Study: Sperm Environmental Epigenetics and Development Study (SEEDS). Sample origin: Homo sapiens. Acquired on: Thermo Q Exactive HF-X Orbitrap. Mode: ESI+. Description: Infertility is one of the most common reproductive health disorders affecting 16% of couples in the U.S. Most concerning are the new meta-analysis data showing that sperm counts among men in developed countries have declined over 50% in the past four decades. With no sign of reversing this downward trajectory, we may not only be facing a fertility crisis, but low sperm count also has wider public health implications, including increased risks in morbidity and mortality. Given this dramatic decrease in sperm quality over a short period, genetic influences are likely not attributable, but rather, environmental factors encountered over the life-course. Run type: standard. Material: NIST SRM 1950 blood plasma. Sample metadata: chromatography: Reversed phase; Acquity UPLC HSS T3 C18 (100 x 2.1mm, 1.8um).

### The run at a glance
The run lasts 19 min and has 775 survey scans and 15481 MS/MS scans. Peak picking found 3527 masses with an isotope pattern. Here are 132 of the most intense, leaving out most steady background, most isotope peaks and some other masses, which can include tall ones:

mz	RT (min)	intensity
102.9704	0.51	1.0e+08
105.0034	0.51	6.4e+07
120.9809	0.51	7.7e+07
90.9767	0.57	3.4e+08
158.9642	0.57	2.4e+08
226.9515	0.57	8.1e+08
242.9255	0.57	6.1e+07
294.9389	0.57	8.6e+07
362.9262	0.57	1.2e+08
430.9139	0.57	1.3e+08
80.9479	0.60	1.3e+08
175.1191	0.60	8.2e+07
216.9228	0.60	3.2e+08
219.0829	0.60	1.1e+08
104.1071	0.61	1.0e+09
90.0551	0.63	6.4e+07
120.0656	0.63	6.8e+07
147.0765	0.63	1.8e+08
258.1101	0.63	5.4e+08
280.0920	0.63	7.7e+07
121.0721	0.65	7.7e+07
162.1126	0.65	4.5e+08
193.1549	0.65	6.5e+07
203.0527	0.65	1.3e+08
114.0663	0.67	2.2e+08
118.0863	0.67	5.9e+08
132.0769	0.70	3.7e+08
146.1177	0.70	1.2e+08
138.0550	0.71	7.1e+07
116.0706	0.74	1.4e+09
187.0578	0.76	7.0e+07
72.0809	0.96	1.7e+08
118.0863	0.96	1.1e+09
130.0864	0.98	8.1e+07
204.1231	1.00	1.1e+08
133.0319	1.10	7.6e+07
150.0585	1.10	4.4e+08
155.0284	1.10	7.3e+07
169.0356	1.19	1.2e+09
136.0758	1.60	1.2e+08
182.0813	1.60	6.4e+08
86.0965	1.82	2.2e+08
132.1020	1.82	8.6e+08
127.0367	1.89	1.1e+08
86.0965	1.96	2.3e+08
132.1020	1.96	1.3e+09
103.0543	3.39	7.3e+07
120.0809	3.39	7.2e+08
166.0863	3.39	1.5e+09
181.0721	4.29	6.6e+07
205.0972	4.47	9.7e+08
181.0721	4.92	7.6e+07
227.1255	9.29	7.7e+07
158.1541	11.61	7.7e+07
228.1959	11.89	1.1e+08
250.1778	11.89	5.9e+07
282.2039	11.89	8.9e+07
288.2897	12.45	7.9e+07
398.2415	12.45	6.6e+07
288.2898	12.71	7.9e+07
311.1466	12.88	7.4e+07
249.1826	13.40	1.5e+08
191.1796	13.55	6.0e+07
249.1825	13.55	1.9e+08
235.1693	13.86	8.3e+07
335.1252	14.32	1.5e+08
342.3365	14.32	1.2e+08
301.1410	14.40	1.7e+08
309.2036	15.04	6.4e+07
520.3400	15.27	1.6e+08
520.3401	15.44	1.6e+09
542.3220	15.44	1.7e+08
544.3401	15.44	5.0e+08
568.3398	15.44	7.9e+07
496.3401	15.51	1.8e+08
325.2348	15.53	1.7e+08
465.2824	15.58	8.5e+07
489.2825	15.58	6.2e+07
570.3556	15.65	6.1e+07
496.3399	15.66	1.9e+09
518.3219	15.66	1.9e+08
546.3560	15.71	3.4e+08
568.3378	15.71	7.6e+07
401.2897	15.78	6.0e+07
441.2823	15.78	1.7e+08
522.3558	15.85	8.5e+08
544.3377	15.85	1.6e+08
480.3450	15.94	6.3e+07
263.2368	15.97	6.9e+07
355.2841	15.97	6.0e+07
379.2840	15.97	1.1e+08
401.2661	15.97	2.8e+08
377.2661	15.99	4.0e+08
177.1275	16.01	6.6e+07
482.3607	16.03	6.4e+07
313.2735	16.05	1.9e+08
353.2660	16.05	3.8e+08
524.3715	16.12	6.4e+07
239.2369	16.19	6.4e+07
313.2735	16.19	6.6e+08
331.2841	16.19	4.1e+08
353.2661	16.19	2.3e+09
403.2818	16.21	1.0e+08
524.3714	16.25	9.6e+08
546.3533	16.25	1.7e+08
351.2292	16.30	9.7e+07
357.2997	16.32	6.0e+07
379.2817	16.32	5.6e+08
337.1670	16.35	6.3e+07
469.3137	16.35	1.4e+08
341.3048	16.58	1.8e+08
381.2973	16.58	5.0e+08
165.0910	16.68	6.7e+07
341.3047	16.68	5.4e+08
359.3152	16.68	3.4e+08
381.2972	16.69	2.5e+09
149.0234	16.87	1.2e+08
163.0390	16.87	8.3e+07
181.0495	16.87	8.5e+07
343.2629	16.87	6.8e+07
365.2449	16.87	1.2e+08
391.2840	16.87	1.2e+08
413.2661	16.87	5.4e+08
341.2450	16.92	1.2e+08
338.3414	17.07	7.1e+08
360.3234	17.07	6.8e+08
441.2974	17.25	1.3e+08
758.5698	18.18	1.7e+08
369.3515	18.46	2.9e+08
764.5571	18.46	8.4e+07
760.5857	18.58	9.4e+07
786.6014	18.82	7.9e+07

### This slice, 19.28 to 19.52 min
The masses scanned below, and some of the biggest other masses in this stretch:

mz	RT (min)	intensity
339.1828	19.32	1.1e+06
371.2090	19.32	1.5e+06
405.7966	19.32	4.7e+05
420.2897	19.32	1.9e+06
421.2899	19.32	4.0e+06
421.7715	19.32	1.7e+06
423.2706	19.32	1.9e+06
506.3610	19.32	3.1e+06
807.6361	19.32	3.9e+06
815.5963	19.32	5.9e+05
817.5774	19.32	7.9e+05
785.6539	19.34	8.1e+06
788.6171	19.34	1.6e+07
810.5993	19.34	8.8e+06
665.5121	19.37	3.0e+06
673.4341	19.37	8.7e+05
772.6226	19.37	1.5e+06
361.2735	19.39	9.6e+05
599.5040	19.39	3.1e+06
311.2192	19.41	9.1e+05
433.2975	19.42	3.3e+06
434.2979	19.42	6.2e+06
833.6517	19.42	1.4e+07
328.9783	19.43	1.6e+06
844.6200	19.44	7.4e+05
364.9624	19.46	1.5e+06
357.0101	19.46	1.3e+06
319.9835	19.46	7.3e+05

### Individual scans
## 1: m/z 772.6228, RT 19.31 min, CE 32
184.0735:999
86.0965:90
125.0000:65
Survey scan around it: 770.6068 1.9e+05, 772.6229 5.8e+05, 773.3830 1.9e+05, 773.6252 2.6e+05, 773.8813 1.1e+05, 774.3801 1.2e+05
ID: ether phosphatidylcholine; PC O-36:2; C44H86NO7P; [M+H]+.
Assigned peaks: 184.0735 = C5H15NO4P+; 125.0000 = C2H6O4P+; 86.0965 = C5H12N+

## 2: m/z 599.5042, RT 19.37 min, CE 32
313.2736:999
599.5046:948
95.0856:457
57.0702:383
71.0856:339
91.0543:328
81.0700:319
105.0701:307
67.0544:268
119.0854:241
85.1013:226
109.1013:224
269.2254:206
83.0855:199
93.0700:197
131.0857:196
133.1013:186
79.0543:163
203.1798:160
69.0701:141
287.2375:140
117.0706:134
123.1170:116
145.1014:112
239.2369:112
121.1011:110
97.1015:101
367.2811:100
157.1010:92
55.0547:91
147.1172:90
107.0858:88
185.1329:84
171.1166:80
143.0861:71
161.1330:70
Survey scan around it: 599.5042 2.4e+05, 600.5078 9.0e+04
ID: Tentative composition C39H67O4+. Estimated probability 0.80.
Assigned peaks: 599.5046 = C39H67O4+ precursor; 313.2736 = C19H37O3+; 287.2375 = C20H31O+; 239.2369 = C16H31O+; 203.1798 = C15H23+; 185.1329 = C14H17+; 171.1166 = C13H15+; 161.1330 = C12H17+; 157.1010 = C12H13+; 147.1172 = C11H15+; 145.1014 = C11H13+; 143.0861 = C11H11+; 133.1013 = C10H13+; 131.0857 = C10H11+; 123.1170 = C9H15+; 121.1011 = C9H13+; 119.0854 = C9H11+; 117.0706 = C9H9+; 109.1013 = C8H13+; 107.0858 = C8H11+; 105.0701 = C8H9+; 97.1015 = C7H13+; 95.0856 = C7H11+; 93.0700 = C7H9+; 91.0543 = C7H7+; 85.1013 = C6H13+; 83.0855 = C6H11+; 81.0700 = C6H9+; 79.0543 = C6H7+; 71.0856 = C5H11+; 69.0701 = C5H9+; 67.0544 = C5H7+; 57.0702 = C4H9+; 55.0547 = C4H7+

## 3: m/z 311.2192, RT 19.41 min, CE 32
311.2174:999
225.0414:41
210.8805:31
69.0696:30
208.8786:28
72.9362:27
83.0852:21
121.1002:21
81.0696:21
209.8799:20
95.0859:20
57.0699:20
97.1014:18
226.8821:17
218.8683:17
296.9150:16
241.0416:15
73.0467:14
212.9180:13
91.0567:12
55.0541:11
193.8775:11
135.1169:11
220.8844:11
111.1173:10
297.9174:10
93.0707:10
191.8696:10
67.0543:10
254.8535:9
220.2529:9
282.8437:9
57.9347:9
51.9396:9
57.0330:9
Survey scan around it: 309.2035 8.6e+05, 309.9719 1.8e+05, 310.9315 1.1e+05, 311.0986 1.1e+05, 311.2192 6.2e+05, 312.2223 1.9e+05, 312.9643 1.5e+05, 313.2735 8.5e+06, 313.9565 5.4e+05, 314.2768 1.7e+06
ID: Likely magnesium adduct ion: MgC18H32ONa+. A better scan would help confirm this. Estimated probability 0.95.

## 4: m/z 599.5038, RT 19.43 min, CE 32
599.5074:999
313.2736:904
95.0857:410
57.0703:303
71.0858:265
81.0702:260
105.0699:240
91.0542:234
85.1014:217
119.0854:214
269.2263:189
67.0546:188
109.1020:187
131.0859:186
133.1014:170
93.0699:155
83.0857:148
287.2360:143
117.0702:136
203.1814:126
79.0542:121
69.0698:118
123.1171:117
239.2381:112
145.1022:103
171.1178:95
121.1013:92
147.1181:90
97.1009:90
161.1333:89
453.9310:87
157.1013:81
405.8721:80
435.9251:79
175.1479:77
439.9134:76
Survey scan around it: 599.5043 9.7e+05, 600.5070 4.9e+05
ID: Tentative composition C39H67O4+. Estimated probability 0.84. Class: Glycerolipids.
Assigned peaks: 599.5074 = C39H67O4+ precursor; 313.2736 = C19H37O3+; 269.2263 = C20H29+; 239.2381 = C16H31O+; 175.1479 = C13H19+; 171.1178 = C13H15+; 161.1333 = C12H17+; 157.1013 = C12H13+; 145.1022 = C11H13+; 133.1014 = C10H13+; 131.0859 = C10H11+; 123.1171 = C9H15+; 121.1013 = C9H13+; 119.0854 = C9H11+; 117.0702 = C9H9+; 109.1020 = C8H13+; 105.0699 = C8H9+; 97.1009 = C7H13+; 95.0857 = C7H11+; 93.0699 = C7H9+; 91.0542 = C7H7+; 85.1014 = C6H13+; 83.0857 = C6H11+; 81.0702 = C6H9+; 79.0542 = C6H7+; 71.0858 = C5H11+; 69.0698 = C5H9+; 67.0546 = C5H7+; 57.0703 = C4H9+

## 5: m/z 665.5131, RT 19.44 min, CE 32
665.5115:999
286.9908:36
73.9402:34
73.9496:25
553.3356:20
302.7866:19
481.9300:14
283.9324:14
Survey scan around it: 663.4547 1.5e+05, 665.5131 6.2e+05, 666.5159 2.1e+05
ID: Reads as inorganic or metal-containing ion. Estimated probability 0.65.

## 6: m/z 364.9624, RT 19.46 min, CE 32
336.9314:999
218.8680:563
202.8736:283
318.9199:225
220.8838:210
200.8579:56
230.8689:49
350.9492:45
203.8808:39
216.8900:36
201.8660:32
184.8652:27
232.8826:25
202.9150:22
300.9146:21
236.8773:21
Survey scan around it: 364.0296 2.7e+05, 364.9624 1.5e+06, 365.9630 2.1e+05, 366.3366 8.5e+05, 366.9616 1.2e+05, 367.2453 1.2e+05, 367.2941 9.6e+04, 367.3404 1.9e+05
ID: Reads as inorganic or metal-containing ion. Estimated probability 0.80.

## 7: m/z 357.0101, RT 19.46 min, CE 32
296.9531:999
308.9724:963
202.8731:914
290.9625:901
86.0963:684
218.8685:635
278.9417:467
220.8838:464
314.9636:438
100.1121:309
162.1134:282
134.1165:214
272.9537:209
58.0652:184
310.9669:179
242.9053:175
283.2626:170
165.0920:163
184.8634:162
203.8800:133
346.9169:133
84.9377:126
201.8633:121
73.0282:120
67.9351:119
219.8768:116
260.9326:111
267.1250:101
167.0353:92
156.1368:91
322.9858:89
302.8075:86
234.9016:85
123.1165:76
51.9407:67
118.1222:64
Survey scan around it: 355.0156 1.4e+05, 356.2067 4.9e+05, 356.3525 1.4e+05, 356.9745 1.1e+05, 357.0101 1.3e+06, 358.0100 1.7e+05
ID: Reads as inorganic or metal-containing ion. Estimated probability 0.80.

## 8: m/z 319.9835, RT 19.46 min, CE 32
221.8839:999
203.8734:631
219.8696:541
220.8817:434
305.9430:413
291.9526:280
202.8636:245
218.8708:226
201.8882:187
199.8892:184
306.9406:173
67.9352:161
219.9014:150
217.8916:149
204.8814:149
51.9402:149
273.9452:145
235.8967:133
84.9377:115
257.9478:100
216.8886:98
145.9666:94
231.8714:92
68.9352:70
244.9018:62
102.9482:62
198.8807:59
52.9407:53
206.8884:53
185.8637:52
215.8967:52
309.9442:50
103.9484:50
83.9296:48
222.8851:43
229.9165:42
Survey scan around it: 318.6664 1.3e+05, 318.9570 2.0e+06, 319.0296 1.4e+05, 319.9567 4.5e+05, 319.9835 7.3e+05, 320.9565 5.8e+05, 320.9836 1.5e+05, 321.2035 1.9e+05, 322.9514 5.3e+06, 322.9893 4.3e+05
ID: Reads as inorganic or metal-containing ion. Estimated probability 0.80.

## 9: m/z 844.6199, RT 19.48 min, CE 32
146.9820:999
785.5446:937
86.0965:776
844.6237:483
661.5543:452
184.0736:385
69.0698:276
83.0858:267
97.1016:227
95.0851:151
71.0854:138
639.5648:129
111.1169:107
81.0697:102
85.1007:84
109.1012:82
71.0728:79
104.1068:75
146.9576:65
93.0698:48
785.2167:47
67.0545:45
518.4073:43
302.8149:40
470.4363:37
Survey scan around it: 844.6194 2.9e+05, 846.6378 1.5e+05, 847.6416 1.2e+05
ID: Ion C48H88NNaO7P+, likely [M+Na]+ of C48H88NO7P; structure open. Estimated probability 0.82.
Assigned peaks: 844.6237 = C48H88NNaO7P+ precursor; 785.5446 = C45H79NaO7P+; 146.9820 = C2H5NaO4P+; 111.1169 = C8H15+; 109.1012 = C8H13+; 104.1068 = C5H14NO+; 97.1016 = C7H13+; 95.0851 = C7H11+; 93.0698 = C7H9+; 86.0965 = C5H12N+; 85.1007 = C6H13+; 83.0858 = C6H11+; 81.0697 = C6H9+; 71.0854 = C5H11+; 69.0698 = C5H9+; 67.0545 = C5H7+

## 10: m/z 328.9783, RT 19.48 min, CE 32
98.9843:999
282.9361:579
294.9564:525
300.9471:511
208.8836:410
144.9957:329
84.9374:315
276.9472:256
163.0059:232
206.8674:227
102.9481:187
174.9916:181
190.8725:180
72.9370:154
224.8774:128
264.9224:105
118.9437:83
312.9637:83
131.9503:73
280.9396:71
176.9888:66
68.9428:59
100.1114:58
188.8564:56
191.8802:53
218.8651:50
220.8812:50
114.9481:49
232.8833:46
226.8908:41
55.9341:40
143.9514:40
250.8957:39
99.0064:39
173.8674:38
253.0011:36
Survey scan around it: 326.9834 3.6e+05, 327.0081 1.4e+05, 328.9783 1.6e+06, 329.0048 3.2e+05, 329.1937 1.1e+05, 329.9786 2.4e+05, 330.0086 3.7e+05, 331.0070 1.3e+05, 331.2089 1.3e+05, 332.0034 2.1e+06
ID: Reads as inorganic or metal-containing ion. Estimated probability 0.80.

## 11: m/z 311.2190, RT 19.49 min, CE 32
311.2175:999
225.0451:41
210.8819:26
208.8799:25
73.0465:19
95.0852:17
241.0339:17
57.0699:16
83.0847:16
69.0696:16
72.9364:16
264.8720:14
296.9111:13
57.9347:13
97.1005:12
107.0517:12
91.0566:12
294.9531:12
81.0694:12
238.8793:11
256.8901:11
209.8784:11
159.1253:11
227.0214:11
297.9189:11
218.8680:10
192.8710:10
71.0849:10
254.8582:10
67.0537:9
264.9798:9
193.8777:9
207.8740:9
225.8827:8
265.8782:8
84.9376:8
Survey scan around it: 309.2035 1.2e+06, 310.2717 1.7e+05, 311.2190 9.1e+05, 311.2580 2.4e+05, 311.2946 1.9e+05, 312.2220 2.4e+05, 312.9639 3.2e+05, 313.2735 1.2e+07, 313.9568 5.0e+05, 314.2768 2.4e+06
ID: Likely magnesium adduct ion: MgC18H32ONa+. A better scan would help confirm this. Estimated probability 0.95.

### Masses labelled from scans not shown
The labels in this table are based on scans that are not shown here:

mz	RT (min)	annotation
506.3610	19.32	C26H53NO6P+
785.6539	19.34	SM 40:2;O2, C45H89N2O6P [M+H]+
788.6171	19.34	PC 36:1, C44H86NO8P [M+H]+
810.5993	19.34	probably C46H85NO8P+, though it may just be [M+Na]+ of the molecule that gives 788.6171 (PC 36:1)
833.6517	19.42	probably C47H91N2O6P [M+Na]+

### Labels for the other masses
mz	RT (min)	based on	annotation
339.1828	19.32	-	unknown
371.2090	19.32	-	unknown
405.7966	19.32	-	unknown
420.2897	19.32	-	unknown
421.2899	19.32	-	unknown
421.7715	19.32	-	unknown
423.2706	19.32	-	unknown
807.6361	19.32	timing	probably [M+Na]+ of the molecule that gives 785.6539 (SM 40:2;O2)
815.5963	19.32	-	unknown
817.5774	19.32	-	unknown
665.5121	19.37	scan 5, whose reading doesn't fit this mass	unknown
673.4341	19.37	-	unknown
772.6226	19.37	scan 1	PC O-36:2, C44H86NO7P [M+H]+
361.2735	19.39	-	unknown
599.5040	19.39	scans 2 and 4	tentatively C39H67O4+
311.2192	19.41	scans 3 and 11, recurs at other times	probably a magnesium adduct ion (perhaps background, or a peak's tail)
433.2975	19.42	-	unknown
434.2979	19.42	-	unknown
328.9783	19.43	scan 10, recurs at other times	probably an inorganic or metal-containing ion (perhaps background, or a peak's tail)
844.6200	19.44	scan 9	probably C48H88NO7P [M+Na]+
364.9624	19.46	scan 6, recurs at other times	probably an inorganic or metal-containing ion (perhaps background, or a peak's tail)
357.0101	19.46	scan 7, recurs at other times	probably an inorganic or metal-containing ion (perhaps background, or a peak's tail)
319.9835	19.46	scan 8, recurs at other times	probably an inorganic or metal-containing ion (perhaps background, or a peak's tail)

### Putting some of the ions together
- At 19.34 min, 2 masses probably come from one molecule, SM 40:2;O2 (C45H89N2O6P): 785.6539 [M+H]+ and 807.6361 [M+Na]+.